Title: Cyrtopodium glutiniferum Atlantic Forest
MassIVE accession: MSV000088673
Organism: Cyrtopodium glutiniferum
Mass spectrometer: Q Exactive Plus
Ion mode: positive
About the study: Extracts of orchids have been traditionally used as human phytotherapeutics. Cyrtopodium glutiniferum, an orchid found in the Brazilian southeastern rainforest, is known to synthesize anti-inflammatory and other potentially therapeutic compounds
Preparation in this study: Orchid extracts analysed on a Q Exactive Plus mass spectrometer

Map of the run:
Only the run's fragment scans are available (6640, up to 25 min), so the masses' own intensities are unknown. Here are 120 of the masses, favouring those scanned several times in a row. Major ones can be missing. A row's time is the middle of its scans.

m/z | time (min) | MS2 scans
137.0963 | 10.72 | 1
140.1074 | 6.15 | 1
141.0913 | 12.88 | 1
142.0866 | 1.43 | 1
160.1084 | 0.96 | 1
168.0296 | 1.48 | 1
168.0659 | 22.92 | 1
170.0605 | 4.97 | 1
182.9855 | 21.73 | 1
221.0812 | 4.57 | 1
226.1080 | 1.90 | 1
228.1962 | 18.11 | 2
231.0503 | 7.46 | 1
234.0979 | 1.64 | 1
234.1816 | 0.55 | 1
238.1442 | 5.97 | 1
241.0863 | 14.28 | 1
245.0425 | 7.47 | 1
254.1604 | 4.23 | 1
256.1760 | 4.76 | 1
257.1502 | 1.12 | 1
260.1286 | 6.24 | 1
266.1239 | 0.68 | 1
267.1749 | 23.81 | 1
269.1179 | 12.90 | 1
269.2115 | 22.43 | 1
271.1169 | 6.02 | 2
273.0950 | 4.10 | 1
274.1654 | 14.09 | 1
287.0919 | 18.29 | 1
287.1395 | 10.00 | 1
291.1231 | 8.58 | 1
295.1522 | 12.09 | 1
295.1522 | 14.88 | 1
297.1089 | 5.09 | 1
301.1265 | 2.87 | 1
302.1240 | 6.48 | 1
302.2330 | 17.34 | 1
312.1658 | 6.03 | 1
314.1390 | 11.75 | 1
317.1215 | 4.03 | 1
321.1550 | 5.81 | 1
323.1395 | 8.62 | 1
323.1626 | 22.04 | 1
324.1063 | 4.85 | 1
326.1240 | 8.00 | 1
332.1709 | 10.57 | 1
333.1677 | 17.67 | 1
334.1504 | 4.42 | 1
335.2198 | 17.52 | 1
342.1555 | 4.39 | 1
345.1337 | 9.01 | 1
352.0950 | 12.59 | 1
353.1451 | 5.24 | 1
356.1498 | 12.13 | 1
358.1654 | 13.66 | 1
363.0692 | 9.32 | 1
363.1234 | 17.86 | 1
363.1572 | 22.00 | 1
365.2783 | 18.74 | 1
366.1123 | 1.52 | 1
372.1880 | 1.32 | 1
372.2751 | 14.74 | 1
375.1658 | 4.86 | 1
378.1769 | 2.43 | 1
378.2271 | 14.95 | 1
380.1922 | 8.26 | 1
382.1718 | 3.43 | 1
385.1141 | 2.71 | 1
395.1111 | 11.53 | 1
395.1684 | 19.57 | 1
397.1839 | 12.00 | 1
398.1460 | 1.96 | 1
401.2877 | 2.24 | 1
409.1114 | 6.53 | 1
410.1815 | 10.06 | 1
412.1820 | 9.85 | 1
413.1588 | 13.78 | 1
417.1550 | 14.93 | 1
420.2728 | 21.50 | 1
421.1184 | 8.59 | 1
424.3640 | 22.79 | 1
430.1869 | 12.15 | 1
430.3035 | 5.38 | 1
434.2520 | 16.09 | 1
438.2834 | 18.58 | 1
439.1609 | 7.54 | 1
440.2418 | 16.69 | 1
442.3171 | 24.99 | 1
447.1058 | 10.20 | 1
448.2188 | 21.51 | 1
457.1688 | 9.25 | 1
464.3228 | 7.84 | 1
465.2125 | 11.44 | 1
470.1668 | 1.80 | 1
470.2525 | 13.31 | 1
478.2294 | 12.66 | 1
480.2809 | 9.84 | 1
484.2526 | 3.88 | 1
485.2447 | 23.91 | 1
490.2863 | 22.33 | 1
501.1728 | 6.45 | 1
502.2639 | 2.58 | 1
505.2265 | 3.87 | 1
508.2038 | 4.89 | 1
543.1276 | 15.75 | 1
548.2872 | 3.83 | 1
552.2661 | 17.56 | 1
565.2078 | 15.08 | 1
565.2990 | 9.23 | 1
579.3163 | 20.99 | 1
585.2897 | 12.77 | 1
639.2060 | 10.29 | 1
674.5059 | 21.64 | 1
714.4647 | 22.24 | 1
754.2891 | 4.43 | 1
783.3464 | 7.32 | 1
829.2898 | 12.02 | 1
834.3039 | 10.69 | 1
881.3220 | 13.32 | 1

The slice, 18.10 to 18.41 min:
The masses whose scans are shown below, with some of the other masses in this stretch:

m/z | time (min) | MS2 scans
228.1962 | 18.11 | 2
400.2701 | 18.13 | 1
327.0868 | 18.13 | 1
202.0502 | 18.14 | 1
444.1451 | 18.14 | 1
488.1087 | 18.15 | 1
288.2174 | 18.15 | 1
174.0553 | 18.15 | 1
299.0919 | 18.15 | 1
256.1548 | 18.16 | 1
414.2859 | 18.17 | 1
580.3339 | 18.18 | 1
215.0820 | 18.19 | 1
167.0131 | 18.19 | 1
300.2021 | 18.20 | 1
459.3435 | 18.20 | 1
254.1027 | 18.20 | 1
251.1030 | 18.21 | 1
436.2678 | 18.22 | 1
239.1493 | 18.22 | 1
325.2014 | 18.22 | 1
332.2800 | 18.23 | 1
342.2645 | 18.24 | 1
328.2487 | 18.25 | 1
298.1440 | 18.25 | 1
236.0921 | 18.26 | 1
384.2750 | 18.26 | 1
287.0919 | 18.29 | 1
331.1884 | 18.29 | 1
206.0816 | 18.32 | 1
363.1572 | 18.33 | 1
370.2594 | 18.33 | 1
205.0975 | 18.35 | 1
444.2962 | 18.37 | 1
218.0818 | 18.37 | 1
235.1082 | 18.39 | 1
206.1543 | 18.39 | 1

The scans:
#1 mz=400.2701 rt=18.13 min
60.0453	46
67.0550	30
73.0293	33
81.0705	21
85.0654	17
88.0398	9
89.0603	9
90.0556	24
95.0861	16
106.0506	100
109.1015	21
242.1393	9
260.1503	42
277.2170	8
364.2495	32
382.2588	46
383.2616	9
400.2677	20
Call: C21H38NO6+; most likely C21H37NO6 as [M+H]+. No structure assigned. (p = 0.79).
Peaks: 60.0453 C2H6NO+; 67.0550 C5H7+; 73.0293 C3H5O2+; 81.0705 C6H9+; 85.0654 C5H9O+; 88.0398 C3H6NO2+; 90.0556 C3H8NO2+; 95.0861 C7H11+; 106.0506 C3H8NO3+; 109.1015 C8H13+; 242.1393 C12H20NO4+; 260.1503 C12H22NO5+; 277.2170 C18H29O2+; 364.2495 C21H34NO4+ (2 H2O lost); 400.2677 C21H38NO6+ (precursor)

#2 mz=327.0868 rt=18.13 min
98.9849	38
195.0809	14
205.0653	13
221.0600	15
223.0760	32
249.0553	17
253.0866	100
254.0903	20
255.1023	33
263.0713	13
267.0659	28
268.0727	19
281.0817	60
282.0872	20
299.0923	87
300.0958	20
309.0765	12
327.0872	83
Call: The ion is C18H15O6+. (p = 1.00).
Peaks: 195.0809 C14H11O+; 205.0653 C15H9O+; 221.0600 C15H9O2+; 223.0760 C15H11O2+; 249.0553 C16H9O3+ (C2H6O3 lost); 253.0866 C16H13O3+ (C2H2O3 lost); 255.1023 C16H15O3+ (C2O3 lost); 263.0713 C17H11O3+ (CH2O2 + H2O lost); 267.0659 C16H11O4+ (C2H4O2 lost); 281.0817 C17H13O4+ (CH2O2 lost); 299.0923 C17H15O5+ (CO lost); 309.0765 C18H13O5+ (H2O lost); 327.0872 C18H15O6+ (precursor)

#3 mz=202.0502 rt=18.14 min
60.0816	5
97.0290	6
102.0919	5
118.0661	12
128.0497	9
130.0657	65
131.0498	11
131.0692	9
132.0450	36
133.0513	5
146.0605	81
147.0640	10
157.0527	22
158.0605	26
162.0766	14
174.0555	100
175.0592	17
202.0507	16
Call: The ion is C11H8NO3+. (p = 1.00).
Peaks: 97.0290 C5H5O2+; 118.0661 C8H8N+ (C3O3 lost); 128.0497 C9H6N+ (C2H2O3 lost); 130.0657 C9H8N+ (C2O3 lost); 131.0498 C9H7O+ (C2HNO2 lost); 132.0450 C8H6NO+ (C3H2O2 lost); 146.0605 C9H8NO+ (C2O2 lost); 157.0527 C10H7NO+•; 158.0605 C10H8NO+ (CO2 lost); 174.0555 C10H8NO2+ (CO lost); 202.0507 C11H8NO3+ (precursor)

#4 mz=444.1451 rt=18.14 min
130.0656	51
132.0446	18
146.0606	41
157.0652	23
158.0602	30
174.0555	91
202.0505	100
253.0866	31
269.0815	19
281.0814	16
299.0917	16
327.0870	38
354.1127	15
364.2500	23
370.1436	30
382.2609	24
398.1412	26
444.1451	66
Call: C26H22NO6+; most likely C26H21NO6 as [M+H]+. No structure assigned. (p = 0.91).
Peaks: 130.0656 C9H8N+; 132.0446 C8H6NO+; 146.0606 C9H8NO+; 157.0652 C11H9O+; 158.0602 C10H8NO+; 174.0555 C10H8NO2+; 202.0505 C11H8NO3+; 253.0866 C16H13O3+; 269.0815 C16H13O4+; 281.0814 C17H13O4+; 354.1127 C20H18O6+•; 398.1412 C25H20NO4+ (CH2O2 lost); 444.1451 C26H22NO6+ (precursor)

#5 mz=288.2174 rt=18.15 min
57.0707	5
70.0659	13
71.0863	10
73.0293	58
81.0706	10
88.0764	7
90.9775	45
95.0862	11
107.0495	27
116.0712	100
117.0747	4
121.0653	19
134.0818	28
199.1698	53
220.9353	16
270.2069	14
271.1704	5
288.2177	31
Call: The ion is C15H30NO4+. (p = 1.00).
Peaks: 57.0707 C4H9+; 70.0659 C4H8N+; 71.0863 C5H11+; 73.0293 C3H5O2+; 81.0706 C6H9+; 88.0764 C4H10NO+; 95.0862 C7H11+; 107.0495 C7H7O+; 116.0712 C5H10NO2+; 121.0653 C8H9O+; 134.0818 C5H12NO3+; 199.1698 C12H23O2+ (C3H7NO2 lost); 270.2069 C15H28NO3+ (H2O lost); 288.2177 C15H30NO4+ (precursor)

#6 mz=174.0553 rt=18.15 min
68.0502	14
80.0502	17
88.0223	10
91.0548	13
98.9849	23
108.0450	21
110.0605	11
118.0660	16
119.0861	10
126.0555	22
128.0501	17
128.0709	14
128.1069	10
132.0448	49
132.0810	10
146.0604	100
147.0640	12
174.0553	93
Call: The ion is C10H8NO2+. (p = 1.00).
Peaks: 91.0548 C7H7+ (C3HNO2 lost); 108.0450 C6H6NO+ (C4H2O lost); 118.0660 C8H8N+ (C2O2 lost); 128.0501 C9H6N+ (CH2O2 lost); 132.0448 C8H6NO+ (C2H2O lost); 146.0604 C9H8NO+ (CO lost); 174.0553 C10H8NO2+ (precursor)

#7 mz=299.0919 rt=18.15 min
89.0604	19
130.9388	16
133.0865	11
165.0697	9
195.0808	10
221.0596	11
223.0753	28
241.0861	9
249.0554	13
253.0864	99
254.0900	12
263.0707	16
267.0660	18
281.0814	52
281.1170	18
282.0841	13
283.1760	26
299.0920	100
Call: C17H15O5+; most likely C17H14O5 as [M+H]+. No structure assigned. (p = 0.87).
Peaks: 195.0808 C14H11O+; 249.0554 C16H9O3+; 253.0864 C16H13O3+ (CH2O2 lost); 263.0707 C17H11O3+ (2 H2O lost); 267.0660 C16H11O4+ (CH4O lost); 281.0814 C17H13O4+ (H2O lost); 299.0920 C17H15O5+ (precursor)

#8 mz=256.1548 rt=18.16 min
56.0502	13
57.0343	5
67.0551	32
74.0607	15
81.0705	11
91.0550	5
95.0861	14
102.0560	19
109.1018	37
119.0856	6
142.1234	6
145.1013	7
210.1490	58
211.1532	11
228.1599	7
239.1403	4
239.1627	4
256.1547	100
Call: The ion is C13H22NO4+. (p = 0.99). Likely class: Carboxylic acids and derivatives.
Peaks: 56.0502 C3H6N+; 57.0343 C3H5O+; 67.0551 C5H7+; 74.0607 C3H8NO+; 81.0705 C6H9+; 91.0550 C7H7+; 95.0861 C7H11+; 102.0560 C4H8NO2+; 109.1018 C8H13+; 119.0856 C9H11+; 142.1234 C8H16NO+; 145.1013 C11H13+; 210.1490 C12H20NO2+ (CH2O2 lost); 228.1599 C12H22NO3+ (CO lost); 256.1547 C13H22NO4+ (precursor)

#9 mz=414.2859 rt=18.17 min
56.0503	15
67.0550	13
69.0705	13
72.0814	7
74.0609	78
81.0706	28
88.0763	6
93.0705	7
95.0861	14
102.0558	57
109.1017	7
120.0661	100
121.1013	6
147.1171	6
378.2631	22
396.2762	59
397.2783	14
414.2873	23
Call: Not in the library, but it fragments like FA 16:1 amide of homoserine offset by +58.0055 = +C2H2O2. (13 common, 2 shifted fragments) So [M+H]+ of C22H39NO6. The scaffold is a hypothesis.
Peaks: 56.0503 C3H6N+; 67.0550 C5H7+; 69.0705 C5H9+; 74.0609 C3H8NO+; 81.0706 C6H9+; 93.0705 C7H9+; 95.0861 C7H11+; 102.0558 C4H8NO2+; 109.1017 C8H13+; 120.0661 C4H10NO3+; 121.1013 C9H13+; 396.2762 C22H38NO5+ (H2O lost); 414.2873 C22H40NO6+ (precursor)

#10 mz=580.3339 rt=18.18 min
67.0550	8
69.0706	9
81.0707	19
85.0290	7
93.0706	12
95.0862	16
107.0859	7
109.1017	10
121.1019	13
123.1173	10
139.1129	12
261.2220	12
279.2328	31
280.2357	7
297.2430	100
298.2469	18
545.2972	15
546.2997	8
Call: C27H50NO12+; most likely C27H46O12 as [M+NH4]+. No structure assigned. (p = 0.99).
Peaks: 67.0550 C5H7+; 69.0706 C5H9+; 81.0707 C6H9+; 85.0290 C4H5O2+; 93.0706 C7H9+; 95.0862 C7H11+; 107.0859 C8H11+; 109.1017 C8H13+; 121.1019 C9H13+; 123.1173 C9H15+; 139.1129 C9H15O+; 261.2220 C18H29O+; 279.2328 C18H31O2+; 545.2972 C27H45O11+ (H2O + NH3 lost)

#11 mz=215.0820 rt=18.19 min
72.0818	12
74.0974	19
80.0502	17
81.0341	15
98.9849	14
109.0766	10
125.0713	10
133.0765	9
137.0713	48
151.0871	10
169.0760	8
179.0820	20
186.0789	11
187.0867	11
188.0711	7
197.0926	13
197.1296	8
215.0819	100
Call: The ion is C12H11N2O2+.

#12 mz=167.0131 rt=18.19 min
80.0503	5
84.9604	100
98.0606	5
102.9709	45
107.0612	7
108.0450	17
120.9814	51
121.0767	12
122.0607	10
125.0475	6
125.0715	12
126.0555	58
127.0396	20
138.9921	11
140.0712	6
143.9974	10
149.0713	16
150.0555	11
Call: Likely calcium adduct ion: CaC5H7N2O2+. (p = 0.65)

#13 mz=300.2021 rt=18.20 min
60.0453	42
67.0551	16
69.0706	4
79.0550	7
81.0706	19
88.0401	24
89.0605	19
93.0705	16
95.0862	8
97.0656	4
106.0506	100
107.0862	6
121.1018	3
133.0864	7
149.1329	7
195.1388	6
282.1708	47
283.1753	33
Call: Best ion formula, uncertain: C12H30NO7+. A better scan would help confirm this. (p = 0.90).
Peaks: 67.0551 C5H7+; 79.0550 C6H7+; 81.0706 C6H9+; 89.0605 C4H9O2+; 93.0705 C7H9+; 95.0862 C7H11+; 107.0862 C8H11+; 133.0864 C6H13O3+; 149.1329 C11H17+

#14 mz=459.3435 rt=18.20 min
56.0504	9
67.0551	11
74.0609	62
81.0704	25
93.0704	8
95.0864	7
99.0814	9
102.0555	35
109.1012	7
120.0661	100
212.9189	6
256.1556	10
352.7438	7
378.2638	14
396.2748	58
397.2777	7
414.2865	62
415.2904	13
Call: C24H47N2O6+; most likely C24H43NO6 as [M+NH4]+. No structure assigned. (p = 0.95). Likely class: Carboxylic acids and derivatives.
Peaks: 56.0504 C3H6N+; 67.0551 C5H7+; 74.0609 C3H8NO+; 81.0704 C6H9+; 93.0704 C7H9+; 95.0864 C7H11+; 99.0814 C6H11O+; 102.0555 C4H8NO2+; 109.1012 C8H13+; 120.0661 C4H10NO3+; 256.1556 C13H22NO4+; 414.2865 C22H40NO6+ (C2H7N lost)

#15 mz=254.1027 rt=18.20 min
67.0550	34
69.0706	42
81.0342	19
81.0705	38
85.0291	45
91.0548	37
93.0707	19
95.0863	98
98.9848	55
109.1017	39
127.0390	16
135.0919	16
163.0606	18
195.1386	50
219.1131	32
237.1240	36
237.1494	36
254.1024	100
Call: Best ion formula, uncertain: C12H16NO5+. (p = 0.80).
Peaks: 67.0550 C5H7+; 69.0706 C5H9+; 81.0342 C5H5O+; 81.0705 C6H9+; 85.0291 C4H5O2+; 91.0548 C7H7+; 93.0707 C7H9+; 95.0863 C7H11+; 109.1017 C8H13+; 127.0390 C6H7O3+; 163.0606 C6H11O5+ (C6H5N lost); 254.1024 C12H16NO5+ (precursor)

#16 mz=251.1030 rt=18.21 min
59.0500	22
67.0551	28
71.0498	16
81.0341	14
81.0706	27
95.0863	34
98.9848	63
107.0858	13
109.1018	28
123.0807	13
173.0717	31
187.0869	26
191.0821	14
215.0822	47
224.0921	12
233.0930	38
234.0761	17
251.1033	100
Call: The ion is C12H15N2O4+. Another ion of the same compound would help confirm this. (p = 0.96).
Peaks: 59.0500 C3H7O+; 67.0551 C5H7+; 71.0498 C4H7O+; 81.0341 C5H5O+; 81.0706 C6H9+; 95.0863 C7H11+; 107.0858 C8H11+; 109.1018 C8H13+; 123.0807 C8H11O+; 173.0717 C10H9N2O+ (C2H6O3 lost); 187.0869 C11H11N2O+ (CH2O2 + H2O lost); 191.0821 C10H11N2O2+ (C2H4O2 lost); 215.0822 C12H11N2O2+ (2 H2O lost); 224.0921 C11H14NO4+ (HCN lost); 233.0930 C12H13N2O3+ (H2O lost); 251.1033 C12H15N2O4+ (precursor)

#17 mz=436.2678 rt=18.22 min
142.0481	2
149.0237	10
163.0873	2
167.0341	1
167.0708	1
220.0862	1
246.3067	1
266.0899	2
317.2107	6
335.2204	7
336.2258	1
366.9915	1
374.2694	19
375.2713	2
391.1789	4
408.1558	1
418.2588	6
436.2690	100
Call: C22H39NNaO6+; most likely C22H39NO6 as [M+Na]+. No structure assigned. (p = 0.95).
Peaks: 142.0481 C4H9NNaO3+; 149.0237 C8H5O3+; 167.0341 C8H7O4+; 167.0708 C9H11O3+; 317.2107 C18H30NaO3+; 335.2204 C18H32NaO4+; 374.2694 C21H37NNaO3+ (CH2O3 lost); 418.2588 C22H37NNaO5+ (H2O lost); 436.2690 C22H39NNaO6+ (precursor)

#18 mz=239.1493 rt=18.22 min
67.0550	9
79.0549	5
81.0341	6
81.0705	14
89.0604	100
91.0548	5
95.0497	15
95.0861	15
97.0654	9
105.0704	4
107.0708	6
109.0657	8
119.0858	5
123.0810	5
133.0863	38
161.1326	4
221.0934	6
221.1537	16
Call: Likely pentaethylene glycol, OCCOCCOCCOCCOCCO (C10H22O6, [M+H]+). (p = 0.75).
Peaks: 67.0550 C5H7+; 79.0549 C6H7+; 81.0341 C5H5O+; 81.0705 C6H9+; 89.0604 C4H9O2+ (piece *CCOCCO); 91.0548 C7H7+; 95.0497 C6H7O+; 95.0861 C7H11+; 97.0654 C6H9O+; 105.0704 C8H9+; 107.0708 C4H11O3+ (piece *OCCOCCO); 109.0657 C7H9O+; 119.0858 C9H11+; 123.0810 C8H11O+; 133.0863 C6H13O3+ (piece *CCOCCOCCO)
Structure candidates for C10H22O6 [M+H]+, most likely first: pentaethylene glycol, OCCOCCOCCOCCOCCO 75%; something else 25%

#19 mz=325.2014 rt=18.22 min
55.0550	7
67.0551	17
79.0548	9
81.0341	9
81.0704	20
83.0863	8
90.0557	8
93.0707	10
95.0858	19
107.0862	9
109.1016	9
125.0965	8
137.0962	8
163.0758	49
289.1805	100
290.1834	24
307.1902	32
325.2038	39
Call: C18H29O5+; most likely C18H28O5 as [M+H]+. No structure assigned. (p = 0.80).
Peaks: 55.0550 C4H7+; 67.0551 C5H7+; 79.0548 C6H7+; 81.0341 C5H5O+; 81.0704 C6H9+; 83.0863 C6H11+; 93.0707 C7H9+; 95.0858 C7H11+; 107.0862 C8H11+; 109.1016 C8H13+; 125.0965 C8H13O+; 137.0962 C9H13O+; 163.0758 C10H11O2+; 289.1805 C18H25O3+ (2 H2O lost); 325.2038 C18H29O5+ (precursor)

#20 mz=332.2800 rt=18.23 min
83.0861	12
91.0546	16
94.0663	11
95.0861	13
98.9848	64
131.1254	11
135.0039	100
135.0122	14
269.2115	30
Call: Best ion formula, uncertain: C18H38NO4+. This spectrum alone may not be enough to confirm it. Some main peaks are unassigned, so the spectrum may be mixed.

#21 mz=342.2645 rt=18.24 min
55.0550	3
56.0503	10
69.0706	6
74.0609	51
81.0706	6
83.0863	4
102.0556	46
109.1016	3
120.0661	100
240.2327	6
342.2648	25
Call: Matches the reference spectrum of FA 15:1 amide of threonine: C19H35NO4, ion [M+H]+. (N-acyl amide).
Peaks: 55.0550 C4H7+; 56.0503 C3H6N+; 69.0706 C5H9+; 74.0609 C3H8NO+; 81.0706 C6H9+; 83.0863 C6H11+; 102.0556 C4H8NO2+; 109.1016 C8H13+; 120.0661 C4H10NO3+; 342.2648 C19H36NO4+ (precursor)

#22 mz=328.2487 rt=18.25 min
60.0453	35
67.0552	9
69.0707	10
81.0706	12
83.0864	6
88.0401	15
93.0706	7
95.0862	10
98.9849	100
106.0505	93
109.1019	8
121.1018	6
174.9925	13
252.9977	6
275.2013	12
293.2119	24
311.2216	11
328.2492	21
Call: C18H34NO4+; most likely C18H33NO4 as [M+H]+. No structure assigned. (p = 0.87).
Peaks: 60.0453 C2H6NO+; 67.0552 C5H7+; 69.0707 C5H9+; 81.0706 C6H9+; 83.0864 C6H11+; 88.0401 C3H6NO2+; 93.0706 C7H9+; 95.0862 C7H11+; 106.0505 C3H8NO3+; 109.1019 C8H13+; 121.1018 C9H13+; 275.2013 C18H27O2+ (2 H2O + NH3 lost); 293.2119 C18H29O3+ (H2O + NH3 lost); 328.2492 C18H34NO4+ (precursor)

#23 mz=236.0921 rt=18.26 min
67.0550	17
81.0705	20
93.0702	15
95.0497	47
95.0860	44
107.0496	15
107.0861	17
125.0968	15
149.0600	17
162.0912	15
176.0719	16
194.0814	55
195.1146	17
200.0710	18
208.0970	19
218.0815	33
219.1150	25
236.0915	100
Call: The ion is C12H14NO4+. (p = 0.99).
Peaks: 67.0550 C5H7+; 81.0705 C6H9+; 93.0702 C7H9+; 95.0497 C6H7O+; 95.0860 C7H11+; 107.0496 C7H7O+; 107.0861 C8H11+; 149.0600 C9H9O2+ (C3H5NO2 lost); 162.0912 C10H12NO+ (C2H2O3 lost); 176.0719 C10H10NO2+ (C2H4O2 lost); 194.0814 C10H12NO3+ (C2H2O lost); 200.0710 C12H10NO2+ (2 H2O lost); 208.0970 C11H14NO3+ (CO lost); 218.0815 C12H12NO3+ (H2O lost); 236.0915 C12H14NO4+ (precursor)

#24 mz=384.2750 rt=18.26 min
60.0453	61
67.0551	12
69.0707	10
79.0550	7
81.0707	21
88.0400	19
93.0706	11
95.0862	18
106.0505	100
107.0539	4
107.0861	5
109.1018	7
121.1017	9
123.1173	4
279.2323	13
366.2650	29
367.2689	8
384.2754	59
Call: C21H38NO5+; most likely C21H37NO5 as [M+H]+. No structure assigned. (p = 0.93). Likely class: Carboxylic acids and derivatives.
Peaks: 60.0453 C2H6NO+; 67.0551 C5H7+; 69.0707 C5H9+; 79.0550 C6H7+; 81.0707 C6H9+; 88.0400 C3H6NO2+; 93.0706 C7H9+; 95.0862 C7H11+; 106.0505 C3H8NO3+; 107.0861 C8H11+; 109.1018 C8H13+; 121.1017 C9H13+; 123.1173 C9H15+; 279.2323 C18H31O2+; 366.2650 C21H36NO4+ (H2O lost); 384.2754 C21H38NO5+ (precursor)

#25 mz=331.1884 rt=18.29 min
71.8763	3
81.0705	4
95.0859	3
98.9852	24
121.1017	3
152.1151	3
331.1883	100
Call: C18H28NaO4+; most likely C18H28O4 as [M+Na]+. No structure assigned. (p = 0.79).
Peaks: 81.0705 C6H9+; 95.0859 C7H11+; 121.1017 C9H13+; 331.1883 C18H28NaO4+ (precursor)
Structure candidates for C18H28O4 [M+Na]+, most likely first: 5-O-Methylembelin, CCCCCCCCCCCC1=C(O)C(=O)C=C(OC)C1=O 43%; 4-hydroxy-6-(4-methyl-2-oxododecyl)pyran-2-one, CCCCCCCCC(C)CC(=O)Cc1cc(O)cc(=O)o1 3%; something else 54%

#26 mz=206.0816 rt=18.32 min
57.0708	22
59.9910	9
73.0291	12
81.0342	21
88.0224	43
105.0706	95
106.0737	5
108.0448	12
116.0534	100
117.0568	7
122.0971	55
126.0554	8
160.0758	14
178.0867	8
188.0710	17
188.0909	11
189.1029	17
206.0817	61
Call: The ion is C11H12NO3+. (p = 0.94).
Peaks: 73.0291 C3H5O2+; 81.0342 C5H5O+; 105.0706 C8H9+; 108.0448 C6H6NO+ (C5H6O2 lost); 122.0971 C8H12N+ (C3O3 lost); 126.0554 C6H8NO2+ (C5H4O lost); 160.0758 C10H10NO+ (CH2O2 lost); 178.0867 C10H12NO2+ (CO lost); 188.0710 C11H10NO2+ (H2O lost); 206.0817 C11H12NO3+ (precursor)

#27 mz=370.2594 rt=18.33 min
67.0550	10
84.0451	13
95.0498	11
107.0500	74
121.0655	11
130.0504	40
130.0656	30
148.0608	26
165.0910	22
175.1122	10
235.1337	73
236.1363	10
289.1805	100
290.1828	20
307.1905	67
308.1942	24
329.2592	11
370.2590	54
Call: The ion is C20H36NO5+. (p = 1.00).
Peaks: 67.0550 C5H7+; 84.0451 C4H6NO+; 95.0498 C6H7O+; 107.0500 C7H7O+; 121.0655 C8H9O+; 130.0504 C5H8NO3+; 130.0656 C9H8N+; 148.0608 C5H10NO4+; 165.0910 C10H13O2+; 175.1122 C12H15O+; 289.1805 C18H25O3+; 370.2590 C20H36NO5+ (precursor)

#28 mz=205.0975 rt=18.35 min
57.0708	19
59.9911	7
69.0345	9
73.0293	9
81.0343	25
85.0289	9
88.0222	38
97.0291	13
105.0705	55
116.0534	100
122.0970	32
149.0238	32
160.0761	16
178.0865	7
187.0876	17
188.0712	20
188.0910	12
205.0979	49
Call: Best ion formula, uncertain: C11H13N2O2+. (p = 0.86).
Peaks: 57.0708 C4H9+; 69.0345 C4H5O+; 73.0293 C3H5O2+; 81.0343 C5H5O+; 85.0289 C4H5O2+; 97.0291 C5H5O2+; 105.0705 C8H9+; 122.0970 C8H12N+ (C3HNO2 lost); 160.0761 C10H10NO+ (CH3NO lost); 178.0865 C10H12NO2+ (HCN lost); 187.0876 C11H11N2O+ (H2O lost); 188.0712 C11H10NO2+ (NH3 lost); 205.0979 C11H13N2O2+ (precursor)

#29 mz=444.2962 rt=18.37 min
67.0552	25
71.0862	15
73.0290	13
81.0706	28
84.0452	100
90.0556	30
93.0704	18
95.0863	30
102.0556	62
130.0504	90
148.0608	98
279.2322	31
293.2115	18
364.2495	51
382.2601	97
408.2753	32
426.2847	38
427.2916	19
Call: C23H42NO7+; most likely C23H41NO7 as [M+H]+. No structure assigned. (p = 0.97). Likely class: Carboxylic acids and derivatives.
Peaks: 67.0552 C5H7+; 71.0862 C5H11+; 73.0290 C3H5O2+; 81.0706 C6H9+; 84.0452 C4H6NO+; 90.0556 C3H8NO2+; 93.0704 C7H9+; 95.0863 C7H11+; 102.0556 C4H8NO2+; 130.0504 C5H8NO3+; 148.0608 C5H10NO4+; 364.2495 C21H34NO4+; 382.2601 C21H36NO5+ (C2H6O2 lost)
Structure candidates for C23H41NO7 [M+H]+, most likely first: 2-(17-carboxyheptadecanoylamino)pentanedioic acid, O=C(O)CCCCCCCCCCCCCCCCC(=O)NC(CCC(=O)O)C(=O)O 10%; something else 90%

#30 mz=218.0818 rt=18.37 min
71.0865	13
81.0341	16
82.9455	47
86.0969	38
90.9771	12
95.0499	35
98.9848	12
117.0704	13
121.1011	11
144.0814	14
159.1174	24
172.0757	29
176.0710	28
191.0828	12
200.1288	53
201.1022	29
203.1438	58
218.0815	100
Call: The ion is C12H12NO3+. Another ion of the same compound would help confirm this.

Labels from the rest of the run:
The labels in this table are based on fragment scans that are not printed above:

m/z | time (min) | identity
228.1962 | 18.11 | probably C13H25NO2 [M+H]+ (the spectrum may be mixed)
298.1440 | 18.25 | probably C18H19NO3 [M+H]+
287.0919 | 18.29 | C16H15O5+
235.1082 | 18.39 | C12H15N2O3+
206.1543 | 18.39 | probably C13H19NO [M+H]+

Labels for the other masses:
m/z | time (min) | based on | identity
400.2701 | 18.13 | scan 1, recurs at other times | probably C21H37NO6 [M+H]+ (perhaps background, or a peak's tail)
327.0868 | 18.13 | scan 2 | C18H15O6+
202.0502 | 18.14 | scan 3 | C11H8NO3+
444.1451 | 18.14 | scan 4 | probably C26H21NO6 [M+H]+
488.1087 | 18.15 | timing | probably [M+2Na-H]+ of the molecule that gives 444.1451 (C26H21NO6)
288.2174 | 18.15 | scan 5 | C15H30NO4+
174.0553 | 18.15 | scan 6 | C10H8NO2+
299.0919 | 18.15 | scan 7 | probably C17H14O5 [M+H]+
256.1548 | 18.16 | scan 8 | C13H22NO4+
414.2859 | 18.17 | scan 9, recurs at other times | probably C22H39NO6 [M+H]+ (perhaps background, or a peak's tail)
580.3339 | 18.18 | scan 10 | probably C27H46O12 [M+NH4]+
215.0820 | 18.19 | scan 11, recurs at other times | probably C12H11N2O2+ (perhaps background, or a peak's tail)
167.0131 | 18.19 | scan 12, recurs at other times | probably a calcium adduct ion (perhaps background, or a peak's tail)
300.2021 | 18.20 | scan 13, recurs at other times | tentatively C12H30NO7+ (perhaps background, or a peak's tail)
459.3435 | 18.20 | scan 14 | probably C24H43NO6 [M+NH4]+
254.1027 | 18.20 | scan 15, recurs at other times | tentatively C12H16NO5+ (perhaps background, or a peak's tail)
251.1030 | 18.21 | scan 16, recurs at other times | probably C12H15N2O4+ (perhaps background, or a peak's tail)
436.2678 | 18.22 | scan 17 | probably C22H39NO6 [M+Na]+
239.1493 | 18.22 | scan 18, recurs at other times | likely pentaethylene glycol, C10H22O6 [M+H]+, usually a lab contaminant (perhaps background, or a peak's tail)
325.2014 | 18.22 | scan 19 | probably C18H28O5 [M+H]+
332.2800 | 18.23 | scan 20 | tentatively C18H38NO4+ (the spectrum may be mixed)
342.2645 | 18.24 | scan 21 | putatively FA 15:1 amide of threonine, C19H35NO4 [M+H]+
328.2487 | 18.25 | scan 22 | probably C18H33NO4 [M+H]+
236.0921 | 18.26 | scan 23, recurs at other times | C12H14NO4+ (perhaps background, or a peak's tail)
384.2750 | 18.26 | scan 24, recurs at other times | probably C21H37NO5 [M+H]+ (perhaps background, or a peak's tail)
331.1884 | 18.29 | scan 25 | probably C18H28O4 [M+Na]+
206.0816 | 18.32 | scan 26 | C11H12NO3+
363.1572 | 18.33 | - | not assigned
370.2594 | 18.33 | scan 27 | C20H36NO5+
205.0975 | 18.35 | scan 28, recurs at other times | tentatively C11H13N2O2+ (perhaps background, or a peak's tail)
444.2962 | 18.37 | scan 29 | probably C23H41NO7 [M+H]+
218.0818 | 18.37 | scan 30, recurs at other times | probably C12H12NO3+ (perhaps background, or a peak's tail)

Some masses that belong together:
- At 18.14 min, 2 masses probably come from one molecule, C26H21NO6: 444.1451 [M+H]+ and 488.1087 [M+2Na-H]+.